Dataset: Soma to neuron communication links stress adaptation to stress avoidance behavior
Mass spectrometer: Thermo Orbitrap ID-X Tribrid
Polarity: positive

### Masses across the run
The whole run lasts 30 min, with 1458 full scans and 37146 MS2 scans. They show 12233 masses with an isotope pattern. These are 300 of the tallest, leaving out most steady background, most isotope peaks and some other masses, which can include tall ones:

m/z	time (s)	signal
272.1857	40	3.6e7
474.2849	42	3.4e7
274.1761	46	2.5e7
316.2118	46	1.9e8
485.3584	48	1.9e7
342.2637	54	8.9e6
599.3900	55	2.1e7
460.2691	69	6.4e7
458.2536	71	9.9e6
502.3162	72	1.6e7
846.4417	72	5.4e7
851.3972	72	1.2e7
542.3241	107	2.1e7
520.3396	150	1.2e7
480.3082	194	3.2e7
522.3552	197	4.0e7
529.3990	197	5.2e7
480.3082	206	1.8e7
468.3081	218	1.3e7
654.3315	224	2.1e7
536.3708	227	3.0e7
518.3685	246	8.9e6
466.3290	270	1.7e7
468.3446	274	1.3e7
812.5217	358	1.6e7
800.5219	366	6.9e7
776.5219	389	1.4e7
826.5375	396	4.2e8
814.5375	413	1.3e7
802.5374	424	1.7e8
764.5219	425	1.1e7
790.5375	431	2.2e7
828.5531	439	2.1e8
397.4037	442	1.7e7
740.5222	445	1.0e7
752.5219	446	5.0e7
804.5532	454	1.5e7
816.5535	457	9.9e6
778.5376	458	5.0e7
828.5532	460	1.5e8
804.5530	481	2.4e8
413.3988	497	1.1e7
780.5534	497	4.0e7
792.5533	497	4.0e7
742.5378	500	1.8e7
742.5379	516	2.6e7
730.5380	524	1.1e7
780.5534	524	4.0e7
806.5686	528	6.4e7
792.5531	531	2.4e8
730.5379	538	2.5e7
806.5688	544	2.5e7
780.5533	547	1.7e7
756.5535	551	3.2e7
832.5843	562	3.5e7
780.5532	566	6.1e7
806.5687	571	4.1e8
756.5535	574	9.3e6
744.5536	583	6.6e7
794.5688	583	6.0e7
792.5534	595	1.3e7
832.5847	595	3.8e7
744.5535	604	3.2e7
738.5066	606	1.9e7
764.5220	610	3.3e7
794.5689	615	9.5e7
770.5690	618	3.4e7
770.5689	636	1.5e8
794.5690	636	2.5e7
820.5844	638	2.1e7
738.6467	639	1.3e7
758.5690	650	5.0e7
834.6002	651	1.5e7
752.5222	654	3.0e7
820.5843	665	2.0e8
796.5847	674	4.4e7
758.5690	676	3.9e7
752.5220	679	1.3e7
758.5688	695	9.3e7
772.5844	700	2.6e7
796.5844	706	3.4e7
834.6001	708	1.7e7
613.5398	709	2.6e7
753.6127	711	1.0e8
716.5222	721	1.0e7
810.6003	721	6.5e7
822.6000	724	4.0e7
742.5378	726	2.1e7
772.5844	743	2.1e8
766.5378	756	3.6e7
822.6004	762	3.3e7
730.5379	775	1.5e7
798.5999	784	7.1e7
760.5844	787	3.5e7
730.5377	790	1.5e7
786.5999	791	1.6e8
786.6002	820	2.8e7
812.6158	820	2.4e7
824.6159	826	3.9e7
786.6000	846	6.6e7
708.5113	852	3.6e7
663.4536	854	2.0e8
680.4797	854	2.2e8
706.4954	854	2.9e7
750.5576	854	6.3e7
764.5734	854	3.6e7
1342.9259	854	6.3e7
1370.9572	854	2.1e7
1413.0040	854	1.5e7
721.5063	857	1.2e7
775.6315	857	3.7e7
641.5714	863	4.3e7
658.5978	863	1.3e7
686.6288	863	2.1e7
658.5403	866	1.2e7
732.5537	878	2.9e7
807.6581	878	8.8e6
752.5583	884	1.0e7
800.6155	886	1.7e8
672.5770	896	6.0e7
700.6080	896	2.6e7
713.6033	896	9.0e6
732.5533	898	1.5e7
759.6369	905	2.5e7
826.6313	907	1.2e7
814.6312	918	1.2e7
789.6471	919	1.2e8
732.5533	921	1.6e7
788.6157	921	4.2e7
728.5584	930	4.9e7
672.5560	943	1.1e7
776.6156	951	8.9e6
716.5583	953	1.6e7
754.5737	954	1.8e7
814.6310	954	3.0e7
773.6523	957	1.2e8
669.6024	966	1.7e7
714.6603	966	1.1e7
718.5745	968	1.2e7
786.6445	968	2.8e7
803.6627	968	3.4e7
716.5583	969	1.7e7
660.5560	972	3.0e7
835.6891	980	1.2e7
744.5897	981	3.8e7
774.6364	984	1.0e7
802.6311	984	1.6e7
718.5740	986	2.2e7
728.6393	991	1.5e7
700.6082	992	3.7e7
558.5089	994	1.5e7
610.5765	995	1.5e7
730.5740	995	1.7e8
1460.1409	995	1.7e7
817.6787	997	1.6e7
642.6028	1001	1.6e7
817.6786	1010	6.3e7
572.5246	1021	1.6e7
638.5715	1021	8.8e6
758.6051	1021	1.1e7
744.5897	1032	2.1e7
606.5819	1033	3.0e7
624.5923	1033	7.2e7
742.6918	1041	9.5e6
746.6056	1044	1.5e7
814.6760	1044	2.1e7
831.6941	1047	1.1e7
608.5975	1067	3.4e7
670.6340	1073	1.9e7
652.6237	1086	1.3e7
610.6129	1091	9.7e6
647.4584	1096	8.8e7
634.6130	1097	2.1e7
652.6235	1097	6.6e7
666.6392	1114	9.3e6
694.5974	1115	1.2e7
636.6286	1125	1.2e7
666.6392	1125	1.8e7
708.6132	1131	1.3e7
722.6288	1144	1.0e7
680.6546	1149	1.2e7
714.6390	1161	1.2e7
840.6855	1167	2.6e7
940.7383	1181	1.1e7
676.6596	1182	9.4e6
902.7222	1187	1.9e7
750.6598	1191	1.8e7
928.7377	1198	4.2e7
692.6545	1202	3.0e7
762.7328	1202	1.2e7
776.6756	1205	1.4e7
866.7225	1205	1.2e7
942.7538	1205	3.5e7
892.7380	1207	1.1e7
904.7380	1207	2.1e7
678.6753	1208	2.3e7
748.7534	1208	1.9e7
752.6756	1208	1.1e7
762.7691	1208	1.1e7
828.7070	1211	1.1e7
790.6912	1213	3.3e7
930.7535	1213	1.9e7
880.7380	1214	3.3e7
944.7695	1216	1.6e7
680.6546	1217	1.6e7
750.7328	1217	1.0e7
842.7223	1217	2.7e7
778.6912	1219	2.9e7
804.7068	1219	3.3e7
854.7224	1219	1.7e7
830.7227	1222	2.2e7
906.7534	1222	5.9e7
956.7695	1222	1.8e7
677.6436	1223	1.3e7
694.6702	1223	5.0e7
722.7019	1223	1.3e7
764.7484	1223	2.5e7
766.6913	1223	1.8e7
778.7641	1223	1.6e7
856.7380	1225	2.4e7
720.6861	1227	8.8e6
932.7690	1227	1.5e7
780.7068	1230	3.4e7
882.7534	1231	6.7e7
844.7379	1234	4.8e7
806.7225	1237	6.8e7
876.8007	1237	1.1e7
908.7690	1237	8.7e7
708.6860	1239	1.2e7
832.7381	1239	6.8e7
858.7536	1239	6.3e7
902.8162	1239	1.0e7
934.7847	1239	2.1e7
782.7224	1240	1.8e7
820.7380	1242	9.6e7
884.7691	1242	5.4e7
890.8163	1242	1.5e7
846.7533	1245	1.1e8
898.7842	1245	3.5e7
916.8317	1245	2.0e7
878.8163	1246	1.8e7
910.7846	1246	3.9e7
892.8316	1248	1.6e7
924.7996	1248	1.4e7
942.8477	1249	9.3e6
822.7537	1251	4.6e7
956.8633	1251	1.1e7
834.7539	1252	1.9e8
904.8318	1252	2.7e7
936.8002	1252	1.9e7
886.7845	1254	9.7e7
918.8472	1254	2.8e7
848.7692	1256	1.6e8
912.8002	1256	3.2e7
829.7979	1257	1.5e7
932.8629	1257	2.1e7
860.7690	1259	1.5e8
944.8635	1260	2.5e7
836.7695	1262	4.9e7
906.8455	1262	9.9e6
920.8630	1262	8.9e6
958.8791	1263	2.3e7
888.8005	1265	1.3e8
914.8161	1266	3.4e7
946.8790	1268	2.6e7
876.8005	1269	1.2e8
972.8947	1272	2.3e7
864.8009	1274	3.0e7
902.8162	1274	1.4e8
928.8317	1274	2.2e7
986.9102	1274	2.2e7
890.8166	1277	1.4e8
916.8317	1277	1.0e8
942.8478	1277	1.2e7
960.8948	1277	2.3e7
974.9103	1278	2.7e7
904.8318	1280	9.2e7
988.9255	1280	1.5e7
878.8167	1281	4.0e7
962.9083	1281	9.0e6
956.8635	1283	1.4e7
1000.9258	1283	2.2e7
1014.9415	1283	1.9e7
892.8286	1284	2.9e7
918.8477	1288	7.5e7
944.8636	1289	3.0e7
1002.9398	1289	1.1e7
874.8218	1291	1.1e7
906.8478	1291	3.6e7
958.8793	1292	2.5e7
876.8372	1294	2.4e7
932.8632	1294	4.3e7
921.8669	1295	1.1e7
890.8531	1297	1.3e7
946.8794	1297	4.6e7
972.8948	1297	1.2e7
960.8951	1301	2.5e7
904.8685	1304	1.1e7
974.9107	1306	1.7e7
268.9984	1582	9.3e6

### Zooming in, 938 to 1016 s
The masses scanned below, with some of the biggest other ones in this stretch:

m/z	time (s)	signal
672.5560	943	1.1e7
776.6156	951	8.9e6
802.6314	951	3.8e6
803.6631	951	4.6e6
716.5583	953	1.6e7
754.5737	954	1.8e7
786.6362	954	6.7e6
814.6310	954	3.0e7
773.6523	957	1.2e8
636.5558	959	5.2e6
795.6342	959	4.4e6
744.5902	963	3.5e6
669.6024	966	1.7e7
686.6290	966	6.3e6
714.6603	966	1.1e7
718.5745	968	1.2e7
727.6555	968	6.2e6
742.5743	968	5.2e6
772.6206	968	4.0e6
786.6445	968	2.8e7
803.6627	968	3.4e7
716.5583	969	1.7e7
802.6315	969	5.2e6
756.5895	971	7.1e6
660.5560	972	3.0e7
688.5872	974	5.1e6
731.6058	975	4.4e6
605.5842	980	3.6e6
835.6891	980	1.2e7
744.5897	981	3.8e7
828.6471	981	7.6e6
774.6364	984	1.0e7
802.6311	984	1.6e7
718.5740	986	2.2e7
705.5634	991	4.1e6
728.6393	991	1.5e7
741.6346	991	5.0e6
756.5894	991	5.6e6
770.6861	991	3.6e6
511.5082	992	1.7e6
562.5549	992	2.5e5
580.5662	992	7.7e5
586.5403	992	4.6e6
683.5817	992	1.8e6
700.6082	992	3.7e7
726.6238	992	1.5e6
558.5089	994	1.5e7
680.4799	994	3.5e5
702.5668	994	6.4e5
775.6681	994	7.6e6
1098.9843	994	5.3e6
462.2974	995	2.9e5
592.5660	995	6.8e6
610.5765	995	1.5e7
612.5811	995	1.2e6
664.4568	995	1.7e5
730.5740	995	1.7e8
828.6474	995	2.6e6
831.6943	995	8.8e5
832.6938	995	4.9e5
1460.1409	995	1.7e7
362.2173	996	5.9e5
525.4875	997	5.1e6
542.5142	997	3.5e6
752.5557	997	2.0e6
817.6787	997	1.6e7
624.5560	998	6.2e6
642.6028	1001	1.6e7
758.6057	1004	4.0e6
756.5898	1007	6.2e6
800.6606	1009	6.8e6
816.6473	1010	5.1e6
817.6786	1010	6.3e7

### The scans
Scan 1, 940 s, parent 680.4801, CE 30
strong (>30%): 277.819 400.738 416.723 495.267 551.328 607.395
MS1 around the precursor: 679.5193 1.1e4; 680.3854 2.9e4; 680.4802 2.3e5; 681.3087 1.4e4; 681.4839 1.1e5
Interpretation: Best ion formula, uncertain: C42H67NO4P+. This scan alone may not settle the call.

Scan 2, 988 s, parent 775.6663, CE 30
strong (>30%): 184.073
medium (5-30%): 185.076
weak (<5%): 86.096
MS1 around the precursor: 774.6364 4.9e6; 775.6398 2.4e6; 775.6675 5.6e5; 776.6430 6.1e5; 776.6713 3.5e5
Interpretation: Likely formula C44H91N2O6P ([M+H]+, ion C44H92N2O6P+). (p = 0.99). Class: Sphingolipids.
Peak formulas, by exact mass: m/z 184.073 C5H15NO4P+

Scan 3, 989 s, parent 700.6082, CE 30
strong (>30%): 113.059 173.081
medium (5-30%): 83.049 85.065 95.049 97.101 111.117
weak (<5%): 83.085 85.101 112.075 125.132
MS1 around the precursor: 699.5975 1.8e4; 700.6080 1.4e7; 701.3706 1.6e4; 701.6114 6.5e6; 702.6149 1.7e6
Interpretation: The ion is C41H82NO7+. (p = 0.95).
Peak formulas, by exact mass: m/z 173.081 C8H13O4+; m/z 125.132 C9H17+; m/z 113.059 C6H9O2+; m/z 111.117 C8H15+; m/z 97.101 C7H13+; m/z 95.049 C6H7O+; m/z 85.065 C5H9O+; m/z 83.085 C6H11+; m/z 83.049 C5H7O+

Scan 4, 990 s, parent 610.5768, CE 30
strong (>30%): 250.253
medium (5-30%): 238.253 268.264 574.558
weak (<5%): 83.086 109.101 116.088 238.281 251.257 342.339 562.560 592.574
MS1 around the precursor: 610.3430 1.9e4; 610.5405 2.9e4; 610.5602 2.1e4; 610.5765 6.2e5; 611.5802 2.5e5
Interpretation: Lipid Cer 38:1;O3 (C38H75NO4, [M+H]+); chains and positions are not fixed. (p = 0.94).
Peak formulas, by exact mass: m/z 250.253 C17H32N+; m/z 238.253 C16H32N+

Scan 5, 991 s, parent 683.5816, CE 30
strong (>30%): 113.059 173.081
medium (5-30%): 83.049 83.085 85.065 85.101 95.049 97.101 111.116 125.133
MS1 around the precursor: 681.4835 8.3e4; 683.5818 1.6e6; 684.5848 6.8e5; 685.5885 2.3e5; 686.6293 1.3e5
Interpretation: Elutes with scan 3, and the two masses fit one molecule, C41H78O7, as [M+NH4]+ there and [M+H]+ here. The ion is then C41H79O7+.
Peak formulas, by exact mass: m/z 173.081 C8H13O4+; m/z 125.133 C9H17+; m/z 113.059 C6H9O2+; m/z 111.116 C8H15+; m/z 97.101 C7H13+; m/z 95.049 C6H7O+; m/z 85.101 C6H13+; m/z 85.065 C5H9O+; m/z 83.085 C6H11+; m/z 83.049 C5H7O+

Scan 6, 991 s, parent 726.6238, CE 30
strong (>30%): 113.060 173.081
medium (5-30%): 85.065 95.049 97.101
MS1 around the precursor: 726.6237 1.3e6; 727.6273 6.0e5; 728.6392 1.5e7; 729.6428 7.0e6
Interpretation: Formula only (level 4): C43H83NO7, [M+H]+.
Peak formulas, by exact mass: m/z 173.081 C8H13O4+; m/z 113.060 C6H9O2+; m/z 97.101 C7H13+; m/z 95.049 C6H7O+; m/z 85.065 C5H9O+

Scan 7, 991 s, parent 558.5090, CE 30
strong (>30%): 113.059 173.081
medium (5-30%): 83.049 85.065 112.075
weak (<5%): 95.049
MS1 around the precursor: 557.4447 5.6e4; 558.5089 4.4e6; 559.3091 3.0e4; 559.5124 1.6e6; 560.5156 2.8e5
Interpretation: The ion is C33H68NO5+. (p = 0.97).
Peak formulas, by exact mass: m/z 173.081 C8H13O4+; m/z 113.059 C6H9O2+; m/z 85.065 C5H9O+; m/z 83.049 C5H7O+

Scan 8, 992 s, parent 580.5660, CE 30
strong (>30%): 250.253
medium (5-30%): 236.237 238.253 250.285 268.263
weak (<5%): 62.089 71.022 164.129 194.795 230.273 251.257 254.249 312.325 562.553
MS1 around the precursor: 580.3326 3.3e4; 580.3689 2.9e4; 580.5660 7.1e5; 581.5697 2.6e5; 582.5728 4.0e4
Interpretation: Likely formula C37H73NO3 ([M+H]+, ion C37H74NO3+). (p = 0.98). Class: Sphingolipids.
Peak formulas, by exact mass: m/z 268.263 C17H34NO+; m/z 250.253 C17H32N+; m/z 238.253 C16H32N+; m/z 236.237 C16H30N+

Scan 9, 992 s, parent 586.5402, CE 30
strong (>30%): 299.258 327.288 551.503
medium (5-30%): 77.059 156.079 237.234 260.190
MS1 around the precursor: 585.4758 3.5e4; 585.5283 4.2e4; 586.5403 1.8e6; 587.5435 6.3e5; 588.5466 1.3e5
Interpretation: The fragments point to diacylglycerol: DG 15:0_17:0, C35H68O5, [M+NH4]+.
Peak formulas, by exact mass: m/z 551.503 C35H67O4+ loss of H2O + NH3; m/z 327.288 C20H39O3+; m/z 299.258 C18H35O3+; m/z 77.059 C3H9O2+

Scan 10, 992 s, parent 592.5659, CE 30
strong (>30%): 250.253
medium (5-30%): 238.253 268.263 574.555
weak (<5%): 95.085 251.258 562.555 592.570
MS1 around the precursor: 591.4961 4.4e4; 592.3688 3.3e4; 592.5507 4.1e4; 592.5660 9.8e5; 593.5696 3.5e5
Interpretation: Comes out with scan 4, and together they fit one molecule, C38H75NO4, as [M+H]+ there and [M+H-H2O]+ here. So this ion is probably C38H74NO3+.
Peak formulas, by exact mass: m/z 592.570 C38H74NO3+ precursor; m/z 574.555 C38H72NO2+ loss of H2O; m/z 562.555 C37H72NO2+ loss of CH2O; m/z 268.263 C17H34NO+; m/z 250.253 C17H32N+; m/z 238.253 C16H32N+

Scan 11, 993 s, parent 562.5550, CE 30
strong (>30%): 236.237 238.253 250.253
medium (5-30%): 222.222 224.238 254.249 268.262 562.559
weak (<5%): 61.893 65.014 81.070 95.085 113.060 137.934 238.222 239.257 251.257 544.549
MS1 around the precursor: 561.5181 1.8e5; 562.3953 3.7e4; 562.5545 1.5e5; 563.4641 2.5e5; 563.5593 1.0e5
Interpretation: Comes out with scan 8, and together they fit one molecule, C37H73NO3, as [M+H]+ there and [M+H-H2O]+ here. So this ion is probably C37H72NO2+.
Peak formulas, by exact mass: m/z 562.559 C37H72NO2+ precursor; m/z 250.253 C17H32N+; m/z 238.253 C16H32N+; m/z 236.237 C16H30N+; m/z 222.222 C15H28N+

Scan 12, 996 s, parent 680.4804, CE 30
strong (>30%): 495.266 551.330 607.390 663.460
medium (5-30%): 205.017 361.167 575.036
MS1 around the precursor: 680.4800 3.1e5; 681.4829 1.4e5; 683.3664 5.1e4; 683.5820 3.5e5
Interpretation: The ion is C42H67NO4P+.

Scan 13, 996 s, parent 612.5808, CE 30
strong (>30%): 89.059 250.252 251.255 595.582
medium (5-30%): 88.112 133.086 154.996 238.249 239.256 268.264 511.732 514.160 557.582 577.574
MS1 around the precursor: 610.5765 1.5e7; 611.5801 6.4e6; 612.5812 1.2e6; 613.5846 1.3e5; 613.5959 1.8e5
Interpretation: Fragments with one fitting formula: 133.086 C6H13O3+, 89.059 C4H9O2+, 88.112 C5H14N+. Commonly read as 133.086 (polyethylene glycol unit), 89.059 (polyethylene glycol unit), though other structures fit.

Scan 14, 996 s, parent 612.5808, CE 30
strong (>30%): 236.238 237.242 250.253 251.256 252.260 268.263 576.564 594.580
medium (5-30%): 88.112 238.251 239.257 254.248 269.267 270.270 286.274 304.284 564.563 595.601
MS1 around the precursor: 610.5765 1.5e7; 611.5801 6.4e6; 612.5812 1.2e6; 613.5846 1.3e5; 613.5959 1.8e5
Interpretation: Fragments with one fitting formula: 88.112 C5H14N+.

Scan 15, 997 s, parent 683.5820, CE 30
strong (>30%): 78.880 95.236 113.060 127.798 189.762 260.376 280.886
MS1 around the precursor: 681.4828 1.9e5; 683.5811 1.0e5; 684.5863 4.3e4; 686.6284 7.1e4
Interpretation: Comes out with scan 3, and together they fit one molecule, C41H78O7, as [M+NH4]+ there and [M+H]+ here. The ion is then C41H79O7+.

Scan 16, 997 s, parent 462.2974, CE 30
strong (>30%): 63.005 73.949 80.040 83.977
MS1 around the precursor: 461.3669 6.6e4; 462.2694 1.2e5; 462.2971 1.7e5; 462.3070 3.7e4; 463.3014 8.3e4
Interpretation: Best ion formula, uncertain: C23H45NO6P+. This ion alone may not settle the call. Much of the strong signal is not assigned to this ion. The spectrum may be mixed.

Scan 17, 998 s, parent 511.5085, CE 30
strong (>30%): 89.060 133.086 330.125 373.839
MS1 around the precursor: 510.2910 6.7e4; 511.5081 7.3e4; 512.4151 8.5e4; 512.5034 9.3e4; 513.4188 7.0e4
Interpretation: Likely formula C33H66O3 ([M+H]+, ion C33H67O3+). This scan alone may not settle the call. (p = 0.72)

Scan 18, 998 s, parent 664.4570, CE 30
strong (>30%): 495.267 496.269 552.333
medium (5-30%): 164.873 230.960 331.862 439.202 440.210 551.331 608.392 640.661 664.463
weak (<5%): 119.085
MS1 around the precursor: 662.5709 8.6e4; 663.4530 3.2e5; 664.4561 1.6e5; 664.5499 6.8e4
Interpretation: The ion is C42H64O4P+. What was isolated is the M+1 isotope of that ion.

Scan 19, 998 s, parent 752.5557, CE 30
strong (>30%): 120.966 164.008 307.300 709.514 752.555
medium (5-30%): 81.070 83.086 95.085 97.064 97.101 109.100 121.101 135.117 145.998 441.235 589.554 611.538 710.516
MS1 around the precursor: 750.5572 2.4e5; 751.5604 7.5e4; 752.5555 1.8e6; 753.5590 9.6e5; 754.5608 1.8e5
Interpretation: Probably PE O-36:2, C41H80NO7P, as [M+Na]+. This ion alone may not settle the call. (p = 0.85).
Peak formulas, by exact mass: m/z 752.555 C41H80NNaO7P+ precursor; m/z 709.514 C39H75NaO7P+ loss of C2H5N; m/z 611.538 C39H72NaO3+; m/z 589.554 C39H73O3+; m/z 307.300 C21H39O+; m/z 164.008 C2H8NNaO4P+; m/z 145.998 C2H6NNaO3P+; m/z 135.117 C10H15+; m/z 121.101 C9H13+; m/z 109.100 C8H13+; m/z 97.101 C7H13+; m/z 97.064 C6H9O+; m/z 95.085 C7H11+; m/z 83.086 C6H11+; m/z 81.070 C6H9+

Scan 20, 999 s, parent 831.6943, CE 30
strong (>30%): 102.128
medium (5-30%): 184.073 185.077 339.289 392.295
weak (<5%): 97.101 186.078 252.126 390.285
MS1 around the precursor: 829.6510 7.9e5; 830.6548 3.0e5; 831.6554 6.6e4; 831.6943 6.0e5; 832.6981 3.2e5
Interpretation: Best ion formula, uncertain: C47H96N2O7P+. This ion alone may not settle the call. (p = 0.53).
Peak formulas, by exact mass: m/z 392.295 C27H38NO+; m/z 339.289 C21H39O3+; m/z 184.073 C5H15NO4P+; m/z 102.128 C6H16N+

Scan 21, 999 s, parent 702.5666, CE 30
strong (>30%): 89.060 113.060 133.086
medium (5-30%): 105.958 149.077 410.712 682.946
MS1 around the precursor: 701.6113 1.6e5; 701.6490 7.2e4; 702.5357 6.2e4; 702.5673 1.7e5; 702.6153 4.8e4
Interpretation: Fragments with one fitting formula: 133.086 C6H13O3+, 113.060 C6H9O2+, 89.060 C4H9O2+. Commonly read as 133.086 (polyethylene glycol unit), 89.060 (polyethylene glycol unit), though other structures fit.

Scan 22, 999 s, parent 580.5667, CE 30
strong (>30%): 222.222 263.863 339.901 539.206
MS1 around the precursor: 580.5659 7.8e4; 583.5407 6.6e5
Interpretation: The ion is C37H74NO3+. This scan alone may not settle the call. Much of the strong signal is not assigned to this ion.

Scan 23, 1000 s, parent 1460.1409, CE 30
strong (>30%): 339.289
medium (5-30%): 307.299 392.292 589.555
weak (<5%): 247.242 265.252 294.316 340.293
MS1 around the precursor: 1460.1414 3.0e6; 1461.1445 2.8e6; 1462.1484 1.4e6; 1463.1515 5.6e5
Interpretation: Probably PE O-36:2, C41H80NO7P, as [2M+H]+. This ion alone may not settle the call. (p = 0.86).
Peak formulas, by exact mass: m/z 392.292 C20H43NO4P+; m/z 339.289 C21H39O3+; m/z 307.299 C21H39O+

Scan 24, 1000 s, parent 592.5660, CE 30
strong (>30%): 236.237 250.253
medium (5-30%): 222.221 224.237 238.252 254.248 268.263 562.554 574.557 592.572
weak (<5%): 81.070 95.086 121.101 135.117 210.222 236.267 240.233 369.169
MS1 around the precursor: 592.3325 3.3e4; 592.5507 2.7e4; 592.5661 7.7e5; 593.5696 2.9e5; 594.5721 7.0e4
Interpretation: Appears at about the same time as scan 4, and the two masses fit one molecule, C38H75NO4, as [M+H]+ there and [M+H-H2O]+ here. Without that clue: Tentatively the lipid Cer 38:2;O2 (C38H73NO3, [M+H]+). (p = 0.55).
Peak formulas, by exact mass: m/z 592.572 C38H74NO3+ precursor; m/z 562.554 C37H72NO2+ loss of CH2O; m/z 268.263 C17H34NO+; m/z 254.248 C16H32NO+; m/z 250.253 C17H32N+; m/z 238.252 C16H32N+; m/z 236.237 C16H30N+; m/z 224.237 C15H30N+; m/z 222.221 C15H28N+; m/z 95.086 C7H11+

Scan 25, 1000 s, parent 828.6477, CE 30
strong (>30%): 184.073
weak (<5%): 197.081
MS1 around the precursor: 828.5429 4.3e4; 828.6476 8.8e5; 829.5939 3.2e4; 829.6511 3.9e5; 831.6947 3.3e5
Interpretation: Likely formula C47H90NO8P ([M+H]+, ion C47H91NO8P+). (p = 0.74). Class: Glycerophospholipids.
Peak formulas, by exact mass: m/z 184.073 C5H15NO4P+

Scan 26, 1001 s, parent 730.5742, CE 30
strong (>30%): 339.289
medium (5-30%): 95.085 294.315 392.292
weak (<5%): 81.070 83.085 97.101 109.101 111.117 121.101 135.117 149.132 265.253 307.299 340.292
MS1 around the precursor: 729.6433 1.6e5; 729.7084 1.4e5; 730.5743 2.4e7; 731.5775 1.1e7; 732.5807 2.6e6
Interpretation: Appears at about the same time as scan 19, and the two masses fit one molecule, C41H80NO7P, as [M+Na]+ there and [M+H]+ here. The ion is then C41H81NO7P+.
Peak formulas, by exact mass: m/z 392.292 C20H43NO4P+; m/z 339.289 C21H39O3+; m/z 307.299 C21H39O+; m/z 294.315 C20H40N+; m/z 135.117 C10H15+; m/z 121.101 C9H13+; m/z 109.101 C8H13+; m/z 97.101 C7H13+; m/z 95.085 C7H11+; m/z 81.070 C6H9+

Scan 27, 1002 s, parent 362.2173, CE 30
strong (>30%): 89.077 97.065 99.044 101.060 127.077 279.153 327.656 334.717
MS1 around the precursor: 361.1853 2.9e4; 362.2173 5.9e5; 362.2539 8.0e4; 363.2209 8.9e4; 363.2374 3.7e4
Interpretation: Best ion formula, uncertain: C17H32NO7+. This scan alone may not settle the call. Much of the strong signal is not assigned to this ion.

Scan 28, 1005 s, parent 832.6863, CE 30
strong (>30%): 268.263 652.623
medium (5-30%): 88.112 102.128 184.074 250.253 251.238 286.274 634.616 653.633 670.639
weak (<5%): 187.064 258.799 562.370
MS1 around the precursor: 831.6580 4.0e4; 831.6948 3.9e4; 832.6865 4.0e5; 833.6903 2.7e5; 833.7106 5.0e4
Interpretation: Likely formula C47H93NO10 ([M+H]+, ion C47H94NO10+). (p = 0.98). Class: Sphingolipids.
Peak formulas, by exact mass: m/z 652.623 C41H82NO4+; m/z 286.274 C17H36NO2+; m/z 268.263 C17H34NO+; m/z 250.253 C17H32N+; m/z 102.128 C6H16N+; m/z 88.112 C5H14N+

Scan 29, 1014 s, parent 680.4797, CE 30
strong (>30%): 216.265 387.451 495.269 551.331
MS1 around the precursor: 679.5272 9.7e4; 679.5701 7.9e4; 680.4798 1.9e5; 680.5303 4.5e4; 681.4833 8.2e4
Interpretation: Best ion formula, uncertain: C42H67NO4P+. This scan alone may not settle the call.

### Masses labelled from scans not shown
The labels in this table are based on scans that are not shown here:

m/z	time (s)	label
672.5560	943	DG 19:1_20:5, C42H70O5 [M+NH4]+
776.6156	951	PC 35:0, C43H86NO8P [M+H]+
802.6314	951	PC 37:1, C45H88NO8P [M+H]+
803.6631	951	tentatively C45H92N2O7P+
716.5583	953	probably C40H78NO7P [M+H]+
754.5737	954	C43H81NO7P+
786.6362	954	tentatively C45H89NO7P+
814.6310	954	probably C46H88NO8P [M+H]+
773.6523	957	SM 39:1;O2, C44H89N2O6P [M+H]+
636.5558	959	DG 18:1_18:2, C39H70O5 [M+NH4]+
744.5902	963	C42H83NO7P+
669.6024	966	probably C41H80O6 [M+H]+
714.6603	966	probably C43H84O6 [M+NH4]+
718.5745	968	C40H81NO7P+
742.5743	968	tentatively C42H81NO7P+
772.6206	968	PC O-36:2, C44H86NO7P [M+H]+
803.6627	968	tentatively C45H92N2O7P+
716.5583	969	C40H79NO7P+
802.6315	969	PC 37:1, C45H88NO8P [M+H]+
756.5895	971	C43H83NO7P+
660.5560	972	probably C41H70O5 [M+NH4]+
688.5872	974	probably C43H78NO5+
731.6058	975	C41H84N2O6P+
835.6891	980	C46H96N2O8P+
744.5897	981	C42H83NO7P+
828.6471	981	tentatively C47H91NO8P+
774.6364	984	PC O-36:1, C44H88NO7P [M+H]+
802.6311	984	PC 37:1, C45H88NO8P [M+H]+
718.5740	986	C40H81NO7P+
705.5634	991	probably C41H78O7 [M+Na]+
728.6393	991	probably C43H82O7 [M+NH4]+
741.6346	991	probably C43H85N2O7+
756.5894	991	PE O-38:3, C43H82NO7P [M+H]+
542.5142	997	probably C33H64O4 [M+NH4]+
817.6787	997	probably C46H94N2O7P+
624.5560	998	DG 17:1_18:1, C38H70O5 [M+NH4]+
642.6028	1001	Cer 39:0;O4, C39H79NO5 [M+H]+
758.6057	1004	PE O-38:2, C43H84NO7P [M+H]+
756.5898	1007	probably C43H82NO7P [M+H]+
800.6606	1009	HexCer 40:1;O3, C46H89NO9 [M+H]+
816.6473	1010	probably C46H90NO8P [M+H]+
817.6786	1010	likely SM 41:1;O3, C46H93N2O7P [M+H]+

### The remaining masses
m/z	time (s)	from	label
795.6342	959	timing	probably [M+Na]+ of the molecule that gives 773.6523 (SM 39:1;O2)
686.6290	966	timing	probably [M+NH4]+ of the molecule that gives 669.6024 (C41H80O6)
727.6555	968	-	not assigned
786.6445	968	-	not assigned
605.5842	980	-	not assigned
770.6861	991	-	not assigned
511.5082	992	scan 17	probably C33H66O3 [M+H]+
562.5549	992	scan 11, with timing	probably [M+H-H2O]+ of the molecule that gives 580.5662 (C37H73NO3)
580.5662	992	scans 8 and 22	probably C37H73NO3 [M+H]+
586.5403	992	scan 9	DG 15:0_17:0, C35H68O5 [M+NH4]+
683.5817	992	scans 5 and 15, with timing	probably [M+H]+ of the molecule that gives 705.5634 (C41H78O7)
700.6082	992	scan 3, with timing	probably [M+NH4]+ of the molecule that gives 705.5634 (C41H78O7)
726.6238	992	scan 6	probably C43H83NO7 [M+H]+
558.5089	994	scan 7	C33H68NO5+
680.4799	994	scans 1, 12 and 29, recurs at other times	tentatively C42H67NO4P+ (perhaps background, or a peak's tail)
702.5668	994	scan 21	not assigned
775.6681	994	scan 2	probably C44H91N2O6P [M+H]+
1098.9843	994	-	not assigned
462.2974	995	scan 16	tentatively C23H45NO6P+ (the spectrum may be mixed)
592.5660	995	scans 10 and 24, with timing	tentatively Cer 38:2;O2, C38H73NO3 [M+H]+, though it may just be [M+H-H2O]+ of the molecule that gives 610.5765 (Cer 38:1;O3)
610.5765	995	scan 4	Cer 38:1;O3, C38H75NO4 [M+H]+
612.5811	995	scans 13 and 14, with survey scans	probably an isotope peak of 610.5765
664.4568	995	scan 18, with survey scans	probably an isotope peak of 663.4533
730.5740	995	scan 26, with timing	probably [M+H]+ of the molecule that gives 752.5557 (likely PE O-36:2)
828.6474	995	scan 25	probably C47H90NO8P [M+H]+
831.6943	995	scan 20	tentatively C47H96N2O7P+
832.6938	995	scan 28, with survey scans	probably an isotope peak of 831.6943, and not the ion that its scan alone suggests
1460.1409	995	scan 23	likely PE O-36:2, C41H80NO7P [2M+H]+
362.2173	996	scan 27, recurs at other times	tentatively C17H32NO7+ (the spectrum may be mixed) (perhaps background, or a peak's tail)
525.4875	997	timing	probably [M+H]+ of the molecule that gives 542.5142 (C33H64O4)
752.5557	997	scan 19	likely PE O-36:2, C41H80NO7P [M+Na]+

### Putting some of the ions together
- At 957 s, 2 masses probably come from one molecule, SM 39:1;O2 (C44H89N2O6P): 773.6523 [M+H]+ and 795.6342 [M+Na]+.
- At 966 s, 2 masses probably come from one molecule, C41H80O6: 669.6024 [M+H]+ and 686.6290 [M+NH4]+.
- At 991 s, 3 masses probably come from one molecule, C41H78O7: 705.5634 [M+Na]+, 683.5817 [M+H]+ and 700.6082 [M+NH4]+.
- At 992 s, 2 masses probably come from one molecule, C37H73NO3: 580.5662 [M+H]+ and 562.5549 [M+H-H2O]+.
- At 997 s, 2 masses probably come from one molecule, likely PE O-36:2 (C41H80NO7P): 752.5557 [M+Na]+ and 730.5740 [M+H]+.
- At 997 s, 2 masses probably come from one molecule, C33H64O4: 542.5142 [M+NH4]+ and 525.4875 [M+H]+.